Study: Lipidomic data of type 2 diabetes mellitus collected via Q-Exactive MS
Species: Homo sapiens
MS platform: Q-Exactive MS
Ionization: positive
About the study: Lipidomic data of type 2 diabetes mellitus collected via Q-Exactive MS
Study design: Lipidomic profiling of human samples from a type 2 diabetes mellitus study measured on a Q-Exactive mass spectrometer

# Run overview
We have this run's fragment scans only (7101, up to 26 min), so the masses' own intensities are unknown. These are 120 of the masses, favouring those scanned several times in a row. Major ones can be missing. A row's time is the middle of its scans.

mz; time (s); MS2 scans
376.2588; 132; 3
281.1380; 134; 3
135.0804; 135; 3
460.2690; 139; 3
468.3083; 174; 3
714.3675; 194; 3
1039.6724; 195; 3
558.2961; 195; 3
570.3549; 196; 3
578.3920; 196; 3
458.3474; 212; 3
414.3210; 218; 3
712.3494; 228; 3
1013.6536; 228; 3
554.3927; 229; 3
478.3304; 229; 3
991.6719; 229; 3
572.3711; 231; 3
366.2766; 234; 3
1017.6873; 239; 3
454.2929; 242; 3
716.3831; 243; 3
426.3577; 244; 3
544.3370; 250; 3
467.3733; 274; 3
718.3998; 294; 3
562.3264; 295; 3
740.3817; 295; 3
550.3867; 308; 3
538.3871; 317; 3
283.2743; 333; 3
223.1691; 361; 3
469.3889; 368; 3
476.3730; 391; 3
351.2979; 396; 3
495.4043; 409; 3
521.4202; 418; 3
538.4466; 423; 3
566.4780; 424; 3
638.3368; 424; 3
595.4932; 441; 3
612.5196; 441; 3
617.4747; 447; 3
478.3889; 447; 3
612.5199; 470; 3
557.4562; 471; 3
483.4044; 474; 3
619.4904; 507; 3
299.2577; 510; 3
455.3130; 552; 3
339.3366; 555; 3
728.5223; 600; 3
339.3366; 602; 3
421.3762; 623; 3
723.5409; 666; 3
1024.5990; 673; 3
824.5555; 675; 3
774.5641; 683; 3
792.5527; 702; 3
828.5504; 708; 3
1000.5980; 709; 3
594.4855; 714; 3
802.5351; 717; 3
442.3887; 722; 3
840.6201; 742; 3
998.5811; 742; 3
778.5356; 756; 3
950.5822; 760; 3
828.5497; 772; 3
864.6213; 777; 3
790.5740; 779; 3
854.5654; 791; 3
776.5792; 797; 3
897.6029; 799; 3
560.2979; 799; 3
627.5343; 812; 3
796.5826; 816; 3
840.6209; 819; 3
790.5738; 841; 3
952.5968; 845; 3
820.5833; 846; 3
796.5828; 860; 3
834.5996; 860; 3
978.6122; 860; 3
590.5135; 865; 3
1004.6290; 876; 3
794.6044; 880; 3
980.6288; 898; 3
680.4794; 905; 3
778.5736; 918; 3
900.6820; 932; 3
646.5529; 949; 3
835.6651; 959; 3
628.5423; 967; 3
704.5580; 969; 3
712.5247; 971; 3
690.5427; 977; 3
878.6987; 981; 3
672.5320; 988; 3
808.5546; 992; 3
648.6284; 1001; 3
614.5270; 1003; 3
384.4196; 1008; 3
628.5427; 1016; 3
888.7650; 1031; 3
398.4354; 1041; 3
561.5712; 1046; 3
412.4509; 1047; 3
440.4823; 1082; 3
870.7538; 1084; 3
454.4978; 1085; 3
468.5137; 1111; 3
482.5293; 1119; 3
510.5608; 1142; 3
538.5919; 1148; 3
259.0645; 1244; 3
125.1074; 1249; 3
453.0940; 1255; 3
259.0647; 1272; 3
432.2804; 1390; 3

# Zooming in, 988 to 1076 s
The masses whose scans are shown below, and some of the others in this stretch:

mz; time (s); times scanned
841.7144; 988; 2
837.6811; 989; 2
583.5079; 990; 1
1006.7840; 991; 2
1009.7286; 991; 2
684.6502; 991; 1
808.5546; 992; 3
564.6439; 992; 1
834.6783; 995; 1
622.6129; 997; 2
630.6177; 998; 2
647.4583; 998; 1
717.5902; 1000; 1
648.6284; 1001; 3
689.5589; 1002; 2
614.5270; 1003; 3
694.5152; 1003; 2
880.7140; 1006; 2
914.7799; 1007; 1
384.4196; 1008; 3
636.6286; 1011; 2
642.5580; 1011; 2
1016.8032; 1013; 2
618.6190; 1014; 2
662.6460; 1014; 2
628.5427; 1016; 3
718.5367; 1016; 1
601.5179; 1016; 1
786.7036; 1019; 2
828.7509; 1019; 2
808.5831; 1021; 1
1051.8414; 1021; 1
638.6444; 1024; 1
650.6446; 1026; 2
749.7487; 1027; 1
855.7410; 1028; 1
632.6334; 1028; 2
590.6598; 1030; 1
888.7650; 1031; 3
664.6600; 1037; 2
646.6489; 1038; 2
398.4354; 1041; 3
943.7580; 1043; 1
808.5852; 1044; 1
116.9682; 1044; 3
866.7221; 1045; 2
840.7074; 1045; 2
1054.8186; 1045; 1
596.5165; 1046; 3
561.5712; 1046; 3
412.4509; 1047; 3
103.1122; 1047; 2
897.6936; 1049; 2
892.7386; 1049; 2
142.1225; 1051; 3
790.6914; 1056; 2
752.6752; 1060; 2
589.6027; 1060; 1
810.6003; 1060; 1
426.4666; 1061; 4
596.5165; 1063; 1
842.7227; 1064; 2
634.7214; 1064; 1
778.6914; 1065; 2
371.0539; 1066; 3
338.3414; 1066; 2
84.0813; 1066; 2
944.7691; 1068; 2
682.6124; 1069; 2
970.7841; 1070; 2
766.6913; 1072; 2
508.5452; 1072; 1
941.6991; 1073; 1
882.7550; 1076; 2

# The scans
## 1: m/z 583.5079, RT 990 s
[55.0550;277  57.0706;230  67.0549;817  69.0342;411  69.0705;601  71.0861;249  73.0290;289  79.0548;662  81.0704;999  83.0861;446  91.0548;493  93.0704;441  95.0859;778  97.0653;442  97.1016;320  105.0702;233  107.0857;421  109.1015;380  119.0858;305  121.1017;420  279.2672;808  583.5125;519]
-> Small ions: 121.1017 C9H13+, 119.0858 C9H11+, 109.1015 C8H13+, 107.0857 C8H11+, 105.0702 C8H9+, 97.1016 C7H13+, 97.0653 C6H9O+, 95.0859 C7H11+, 93.0704 C7H9+, 91.0548 C7H7+, 83.0861 C6H11+, 81.0704 C6H9+, 79.0548 C6H7+, 73.0290 C3H5O2+, 71.0861 C5H11+, 69.0705 C5H9+, 69.0342 C4H5O+, 67.0549 C5H7+, 57.0706 C4H9+. Commonly read as 91.0548 (benzyl or tropylium), though other structures fit.

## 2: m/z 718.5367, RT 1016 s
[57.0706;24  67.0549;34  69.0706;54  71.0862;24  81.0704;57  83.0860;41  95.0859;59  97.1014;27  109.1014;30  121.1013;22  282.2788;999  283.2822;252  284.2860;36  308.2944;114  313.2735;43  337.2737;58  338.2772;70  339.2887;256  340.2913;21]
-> Ion formula probably C39H77NO8P+.

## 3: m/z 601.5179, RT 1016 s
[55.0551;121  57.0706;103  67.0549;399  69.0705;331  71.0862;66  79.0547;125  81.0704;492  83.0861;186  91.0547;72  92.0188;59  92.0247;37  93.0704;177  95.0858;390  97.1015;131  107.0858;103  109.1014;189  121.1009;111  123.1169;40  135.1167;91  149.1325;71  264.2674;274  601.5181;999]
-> Likely formula C39H70O5 ([M+H-H2O]+, ion C39H69O4+). Estimated probability 0.89.
Assigned peaks: 55.0551 C4H7+; 57.0706 C4H9+; 67.0549 C5H7+; 69.0705 C5H9+; 71.0862 C5H11+; 79.0547 C6H7+; 81.0704 C6H9+; 83.0861 C6H11+; 91.0547 C7H7+; 93.0704 C7H9+; 95.0858 C7H11+; 97.1015 C7H13+; 107.0858 C8H11+; 109.1014 C8H13+; 121.1009 C9H13+; 123.1169 C9H15+; 135.1167 C10H15+; 149.1325 C11H17+; 601.5181 C39H69O4+ (precursor)

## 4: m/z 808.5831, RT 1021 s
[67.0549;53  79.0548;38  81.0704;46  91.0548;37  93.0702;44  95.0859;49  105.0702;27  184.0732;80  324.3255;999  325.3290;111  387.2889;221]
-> Ion formula probably C46H83NO8P+.

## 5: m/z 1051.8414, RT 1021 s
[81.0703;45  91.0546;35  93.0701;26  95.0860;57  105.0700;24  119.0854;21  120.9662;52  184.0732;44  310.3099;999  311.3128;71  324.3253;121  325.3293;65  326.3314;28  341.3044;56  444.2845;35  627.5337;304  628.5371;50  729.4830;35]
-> Ion formula probably C61H116N2O9P+. This ion alone may not settle the call.

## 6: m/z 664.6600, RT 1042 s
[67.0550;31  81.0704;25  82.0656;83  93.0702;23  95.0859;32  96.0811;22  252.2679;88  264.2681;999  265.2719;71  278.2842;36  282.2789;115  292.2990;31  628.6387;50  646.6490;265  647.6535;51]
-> Fragments are those of a ceramide. Mass fits Cer 18:1;O2/25:0, C43H85NO3, as [M+H]+. Double-bond positions are not determined.
Assigned peaks: 82.0656 C5H8N+; 282.2789 C18H36NO+; 628.6387 C43H82NO+ (loss of 2 H2O)

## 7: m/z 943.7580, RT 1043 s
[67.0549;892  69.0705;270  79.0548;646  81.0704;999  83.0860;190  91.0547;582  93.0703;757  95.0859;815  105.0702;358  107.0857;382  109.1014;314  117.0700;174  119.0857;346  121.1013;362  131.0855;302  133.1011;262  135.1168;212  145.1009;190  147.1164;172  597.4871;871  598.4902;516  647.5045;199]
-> Ion formula probably C61H100NO6+.

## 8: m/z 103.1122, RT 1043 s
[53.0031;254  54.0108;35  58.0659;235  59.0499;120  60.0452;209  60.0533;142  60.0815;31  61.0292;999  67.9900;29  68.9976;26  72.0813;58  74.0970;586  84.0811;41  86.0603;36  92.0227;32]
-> Small ions: 74.0970 C4H12N+, 72.0813 C4H10N+.

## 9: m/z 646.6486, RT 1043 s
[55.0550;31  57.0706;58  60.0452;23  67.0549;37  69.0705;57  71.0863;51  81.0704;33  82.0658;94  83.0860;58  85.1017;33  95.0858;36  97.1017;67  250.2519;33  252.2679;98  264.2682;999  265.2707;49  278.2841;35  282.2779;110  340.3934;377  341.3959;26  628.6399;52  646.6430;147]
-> Appears at about the same time as scan 6, and the two masses fit one molecule, C43H85NO3, as [M+H]+ there and [M+H-H2O]+ here. The ion is then C43H84NO2+.

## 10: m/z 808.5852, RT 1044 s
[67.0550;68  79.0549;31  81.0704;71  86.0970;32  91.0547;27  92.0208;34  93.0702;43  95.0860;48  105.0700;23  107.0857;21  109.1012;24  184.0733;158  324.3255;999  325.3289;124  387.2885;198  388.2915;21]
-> Ion formula probably C46H83NO8P+.

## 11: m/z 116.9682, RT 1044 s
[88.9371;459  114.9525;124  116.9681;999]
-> Reads as inorganic or metal-containing ion. Estimated probability 0.80.

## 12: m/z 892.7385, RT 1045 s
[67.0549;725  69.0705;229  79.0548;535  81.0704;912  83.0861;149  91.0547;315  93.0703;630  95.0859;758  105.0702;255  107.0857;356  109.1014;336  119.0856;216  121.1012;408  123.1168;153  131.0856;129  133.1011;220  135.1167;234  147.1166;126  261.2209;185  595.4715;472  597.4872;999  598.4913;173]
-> Level 3: TG 54:8 | C57H94O6 | [M+NH4]+.
Assigned peaks: 67.0549 C5H7+; 69.0705 C5H9+; 79.0548 C6H7+; 81.0704 C6H9+; 83.0861 C6H11+; 91.0547 C7H7+; 93.0703 C7H9+; 95.0859 C7H11+; 105.0702 C8H9+; 107.0857 C8H11+; 109.1014 C8H13+; 119.0856 C9H11+; 121.1012 C9H13+; 123.1168 C9H15+; 131.0856 C10H11+; 133.1011 C10H13+; 135.1167 C10H15+; 147.1166 C11H15+

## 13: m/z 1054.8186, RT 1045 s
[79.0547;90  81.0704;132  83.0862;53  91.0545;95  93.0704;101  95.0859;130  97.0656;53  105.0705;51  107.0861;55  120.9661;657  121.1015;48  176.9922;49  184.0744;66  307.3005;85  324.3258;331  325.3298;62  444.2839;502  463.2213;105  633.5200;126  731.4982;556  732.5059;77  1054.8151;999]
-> Small ions: 121.1015 C9H13+, 107.0861 C8H11+, 105.0705 C8H9+, 97.0656 C6H9O+, 95.0859 C7H11+, 93.0704 C7H9+, 91.0545 C7H7+, 83.0862 C6H11+, 81.0704 C6H9+, 79.0547 C6H7+.

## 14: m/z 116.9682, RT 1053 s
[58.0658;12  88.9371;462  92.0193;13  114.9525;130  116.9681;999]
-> Reads as inorganic or metal-containing ion. Estimated probability 0.80.

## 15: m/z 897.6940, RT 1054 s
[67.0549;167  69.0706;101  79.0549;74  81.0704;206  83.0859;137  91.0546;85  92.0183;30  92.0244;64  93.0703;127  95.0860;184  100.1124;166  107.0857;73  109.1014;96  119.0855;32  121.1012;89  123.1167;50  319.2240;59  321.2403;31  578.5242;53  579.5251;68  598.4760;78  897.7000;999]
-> Appears at about the same time as scan 12, and the two masses fit one molecule, C57H94O6, as [M+NH4]+ there and [M+Na]+ here. That would make the ion C57H94NaO6+.
Assigned peaks: 67.0549 C5H7+; 69.0706 C5H9+; 79.0549 C6H7+; 81.0704 C6H9+; 83.0859 C6H11+; 91.0546 C7H7+; 93.0703 C7H9+; 95.0860 C7H11+; 107.0857 C8H11+; 109.1014 C8H13+; 119.0855 C9H11+; 121.1012 C9H13+; 123.1167 C9H15+; 321.2403 C18H34NaO3+; 598.4760 C42H62O2+•; 897.7000 C57H94NaO6+ (precursor)

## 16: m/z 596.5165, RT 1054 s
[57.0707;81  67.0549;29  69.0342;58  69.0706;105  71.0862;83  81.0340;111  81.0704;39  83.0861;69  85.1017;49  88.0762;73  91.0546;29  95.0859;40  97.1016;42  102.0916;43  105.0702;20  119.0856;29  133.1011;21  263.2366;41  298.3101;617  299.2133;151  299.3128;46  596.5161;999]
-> Small ions: 102.0916 C5H12NO+, 97.1016 C7H13+, 95.0859 C7H11+, 88.0762 C4H10NO+, 85.1017 C6H13+, 83.0861 C6H11+, 81.0704 C6H9+, 81.0340 C5H5O+, 71.0862 C5H11+, 69.0706 C5H9+, 69.0342 C4H5O+.

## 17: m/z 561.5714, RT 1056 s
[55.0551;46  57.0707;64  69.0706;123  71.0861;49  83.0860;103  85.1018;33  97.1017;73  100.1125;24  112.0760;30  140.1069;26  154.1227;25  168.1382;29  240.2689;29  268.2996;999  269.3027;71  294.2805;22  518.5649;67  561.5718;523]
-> Ion formula probably C37H73N2O+.

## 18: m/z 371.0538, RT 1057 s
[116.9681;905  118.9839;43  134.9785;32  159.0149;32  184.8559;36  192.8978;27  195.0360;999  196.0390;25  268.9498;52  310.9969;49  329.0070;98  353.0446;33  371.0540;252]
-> Reads as metal adduct ion. Estimated probability 0.78.

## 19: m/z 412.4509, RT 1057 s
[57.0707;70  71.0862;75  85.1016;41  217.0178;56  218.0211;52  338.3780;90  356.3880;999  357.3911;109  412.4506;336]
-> The ion is C27H58NO+.

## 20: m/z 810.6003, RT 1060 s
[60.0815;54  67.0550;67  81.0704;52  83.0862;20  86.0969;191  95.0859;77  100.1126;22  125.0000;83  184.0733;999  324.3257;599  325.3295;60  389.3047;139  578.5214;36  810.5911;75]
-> phosphatidylcholine; PC 38:4; C46H84NO8P; [M+H]+.
Assigned peaks: 60.0815 C3H10N+; 67.0550 C5H7+; 81.0704 C6H9+; 86.0969 C5H12N+; 95.0859 C7H11+; 125.0000 C2H6O4P+; 184.0733 C5H15NO4P+

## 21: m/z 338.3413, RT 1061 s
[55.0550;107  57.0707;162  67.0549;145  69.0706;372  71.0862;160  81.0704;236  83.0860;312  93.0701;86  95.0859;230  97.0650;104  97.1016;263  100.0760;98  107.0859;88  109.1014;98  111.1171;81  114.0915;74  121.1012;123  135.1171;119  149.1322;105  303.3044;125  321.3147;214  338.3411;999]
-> Tentatively the lipid FA 22:1 amide (C22H43NO, [M+H]+). Estimated probability 0.58.
Assigned peaks: 55.0550 C4H7+; 57.0707 C4H9+; 67.0549 C5H7+; 69.0706 C5H9+; 71.0862 C5H11+; 81.0704 C6H9+; 83.0860 C6H11+; 93.0701 C7H9+; 95.0859 C7H11+; 97.0650 C6H9O+; 97.1016 C7H13+; 100.0760 C5H10NO+; 107.0859 C8H11+; 109.1014 C8H13+; 111.1171 C8H15+; 114.0915 C6H12NO+; 121.1012 C9H13+; 135.1171 C10H15+; 149.1322 C11H17+; 338.3411 C22H44NO+ (precursor)

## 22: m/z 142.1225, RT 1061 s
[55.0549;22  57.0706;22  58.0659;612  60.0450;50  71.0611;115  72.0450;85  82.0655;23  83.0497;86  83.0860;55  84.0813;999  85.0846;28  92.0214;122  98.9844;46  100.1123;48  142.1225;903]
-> Likely formula C8H15NO ([M+H]+, ion C8H16NO+). Estimated probability 0.71.
Assigned peaks: 58.0659 C3H8N+ (loss of C5H8O); 60.0450 C2H6NO+ (loss of C6H10); 72.0450 C3H6NO+ (loss of C5H10); 83.0497 C5H7O+ (loss of C3H9N); 83.0860 C6H11+ (loss of C2H5NO); 84.0813 C5H10N+ (loss of C3H6O); 100.1123 C6H14N+ (loss of C2H2O); 142.1225 C8H16NO+ (precursor)

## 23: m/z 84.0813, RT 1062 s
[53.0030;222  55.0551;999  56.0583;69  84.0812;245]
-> Ion formula probably C5H10N+. Estimated probability 0.85.
Assigned peaks: 55.0551 C4H7+ (loss of CH3N); 84.0812 C5H10N+ (precursor)

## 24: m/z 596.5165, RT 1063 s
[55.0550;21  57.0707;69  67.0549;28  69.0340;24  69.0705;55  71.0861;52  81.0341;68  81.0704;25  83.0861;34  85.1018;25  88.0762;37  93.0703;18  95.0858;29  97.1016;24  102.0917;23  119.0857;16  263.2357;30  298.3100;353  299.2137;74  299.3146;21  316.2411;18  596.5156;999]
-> Small ions: 102.0917 C5H12NO+, 97.1016 C7H13+, 95.0858 C7H11+, 88.0762 C4H10NO+, 85.1018 C6H13+, 83.0861 C6H11+, 81.0704 C6H9+, 81.0341 C5H5O+, 71.0861 C5H11+, 69.0705 C5H9+, 69.0340 C4H5O+, 67.0549 C5H7+.

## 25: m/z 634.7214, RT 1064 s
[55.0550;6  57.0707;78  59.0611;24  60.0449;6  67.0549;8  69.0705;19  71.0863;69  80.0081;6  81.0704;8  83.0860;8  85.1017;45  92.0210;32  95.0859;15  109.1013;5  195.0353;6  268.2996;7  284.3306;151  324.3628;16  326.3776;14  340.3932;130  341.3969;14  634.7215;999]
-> Likely formula C44H92N ([M]+, ion C44H92N+).

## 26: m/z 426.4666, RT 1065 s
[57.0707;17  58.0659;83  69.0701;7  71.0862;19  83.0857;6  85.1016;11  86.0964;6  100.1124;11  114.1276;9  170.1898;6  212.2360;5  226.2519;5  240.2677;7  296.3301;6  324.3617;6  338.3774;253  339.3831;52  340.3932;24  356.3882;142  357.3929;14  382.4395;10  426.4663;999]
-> The ion is C28H60NO+.

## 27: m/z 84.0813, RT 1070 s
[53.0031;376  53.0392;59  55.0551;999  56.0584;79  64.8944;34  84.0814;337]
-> Ion formula probably C5H10N+. Estimated probability 0.85.
Assigned peaks: 53.0392 C4H5+ (loss of CH5N); 55.0551 C4H7+ (loss of CH3N); 84.0814 C5H10N+ (precursor)

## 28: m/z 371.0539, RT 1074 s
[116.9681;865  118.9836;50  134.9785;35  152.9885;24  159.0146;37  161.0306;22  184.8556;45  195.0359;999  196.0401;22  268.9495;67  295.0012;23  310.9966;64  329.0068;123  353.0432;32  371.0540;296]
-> Reads as metal adduct ion. Estimated probability 0.78.

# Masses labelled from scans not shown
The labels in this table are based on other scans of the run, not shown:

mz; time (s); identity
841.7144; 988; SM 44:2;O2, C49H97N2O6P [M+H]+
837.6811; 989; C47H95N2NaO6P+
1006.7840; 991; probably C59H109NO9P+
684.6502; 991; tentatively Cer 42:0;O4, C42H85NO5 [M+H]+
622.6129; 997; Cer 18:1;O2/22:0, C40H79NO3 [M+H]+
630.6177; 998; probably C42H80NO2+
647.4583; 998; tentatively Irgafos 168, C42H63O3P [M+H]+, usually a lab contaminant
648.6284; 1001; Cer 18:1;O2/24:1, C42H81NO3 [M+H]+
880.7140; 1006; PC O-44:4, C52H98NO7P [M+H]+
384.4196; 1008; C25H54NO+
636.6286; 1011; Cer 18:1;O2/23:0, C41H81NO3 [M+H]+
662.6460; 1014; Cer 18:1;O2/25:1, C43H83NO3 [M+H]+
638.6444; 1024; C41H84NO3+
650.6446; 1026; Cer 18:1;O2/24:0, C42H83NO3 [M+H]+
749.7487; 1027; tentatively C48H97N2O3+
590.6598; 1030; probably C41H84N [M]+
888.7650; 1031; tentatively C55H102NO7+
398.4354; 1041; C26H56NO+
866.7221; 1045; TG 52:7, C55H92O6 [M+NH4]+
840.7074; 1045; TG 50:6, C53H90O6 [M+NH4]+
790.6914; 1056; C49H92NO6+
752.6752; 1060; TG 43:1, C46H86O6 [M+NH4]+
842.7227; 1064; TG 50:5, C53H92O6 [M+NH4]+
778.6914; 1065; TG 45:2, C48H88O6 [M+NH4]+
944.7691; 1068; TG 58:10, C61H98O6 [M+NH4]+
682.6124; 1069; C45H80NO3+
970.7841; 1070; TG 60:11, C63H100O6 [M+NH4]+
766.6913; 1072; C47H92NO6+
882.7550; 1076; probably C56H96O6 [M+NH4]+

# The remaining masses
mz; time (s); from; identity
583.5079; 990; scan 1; no label
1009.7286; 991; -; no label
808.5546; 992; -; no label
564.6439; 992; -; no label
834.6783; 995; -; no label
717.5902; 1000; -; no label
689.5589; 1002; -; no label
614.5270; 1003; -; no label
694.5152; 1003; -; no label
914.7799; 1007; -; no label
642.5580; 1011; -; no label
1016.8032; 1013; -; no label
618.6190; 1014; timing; probably [M+H-H2O]+ of the molecule that gives 636.6286 (Cer 18:1;O2/23:0)
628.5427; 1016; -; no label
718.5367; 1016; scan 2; tentatively C39H77NO8P+
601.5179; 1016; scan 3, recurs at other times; probably C39H70O5 [M+H-H2O]+ (perhaps background, or a peak's tail)
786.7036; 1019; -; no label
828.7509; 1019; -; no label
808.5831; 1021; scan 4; tentatively C46H83NO8P+
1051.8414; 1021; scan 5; tentatively C61H116N2O9P+
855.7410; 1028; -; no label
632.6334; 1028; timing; probably [M+H-H2O]+ of the molecule that gives 650.6446 (Cer 18:1;O2/24:0)
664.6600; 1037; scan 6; Cer 18:1;O2/25:0, C43H85NO3 [M+H]+
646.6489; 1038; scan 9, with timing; probably [M+H-H2O]+ of the molecule that gives 664.6600 (Cer 18:1;O2/25:0)
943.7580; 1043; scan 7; perhaps an isotope peak of C61H100NO6+
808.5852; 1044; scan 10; tentatively C46H83NO8P+
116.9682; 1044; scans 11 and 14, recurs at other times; probably an inorganic or metal-containing ion (perhaps background, or a peak's tail)
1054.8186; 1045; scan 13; no label
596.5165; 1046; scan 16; no label
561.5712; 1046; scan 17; tentatively C37H73N2O+
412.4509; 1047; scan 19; probably C27H58NO+
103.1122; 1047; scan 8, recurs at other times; no label (perhaps background, or a peak's tail)
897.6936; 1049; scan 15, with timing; probably [M+Na]+ of the molecule that gives 892.7386 (TG 54:8)
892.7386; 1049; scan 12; TG 54:8, C57H94O6 [M+NH4]+
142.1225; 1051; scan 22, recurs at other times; probably C8H15NO [M+H]+ (perhaps background, or a peak's tail)
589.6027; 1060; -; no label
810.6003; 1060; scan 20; PC 38:4, C46H84NO8P [M+H]+
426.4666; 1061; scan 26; probably C28H60NO+
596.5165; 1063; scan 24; no label
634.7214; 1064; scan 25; probably C44H92N [M]+
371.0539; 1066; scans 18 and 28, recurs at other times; probably a metal adduct ion (perhaps background, or a peak's tail)
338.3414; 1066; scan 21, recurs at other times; tentatively FA 22:1 amide, C22H43NO [M+H]+, usually a lab contaminant (perhaps background, or a peak's tail)
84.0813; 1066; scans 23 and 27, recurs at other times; tentatively C5H10N+ (perhaps background, or a peak's tail)
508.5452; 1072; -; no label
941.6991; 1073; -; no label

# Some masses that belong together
- At 1011 s, 2 masses probably come from one molecule, Cer 18:1;O2/23:0 (C41H81NO3): 636.6286 [M+H]+ and 618.6190 [M+H-H2O]+.
- At 1026 s, 2 masses probably come from one molecule, Cer 18:1;O2/24:0 (C42H83NO3): 650.6446 [M+H]+ and 632.6334 [M+H-H2O]+.
- At 1037 s, 2 masses probably come from one molecule, Cer 18:1;O2/25:0 (C43H85NO3): 664.6600 [M+H]+ and 646.6489 [M+H-H2O]+.
- At 1049 s, 2 masses probably come from one molecule, TG 54:8 (C57H94O6): 892.7386 [M+NH4]+ and 897.6936 [M+Na]+.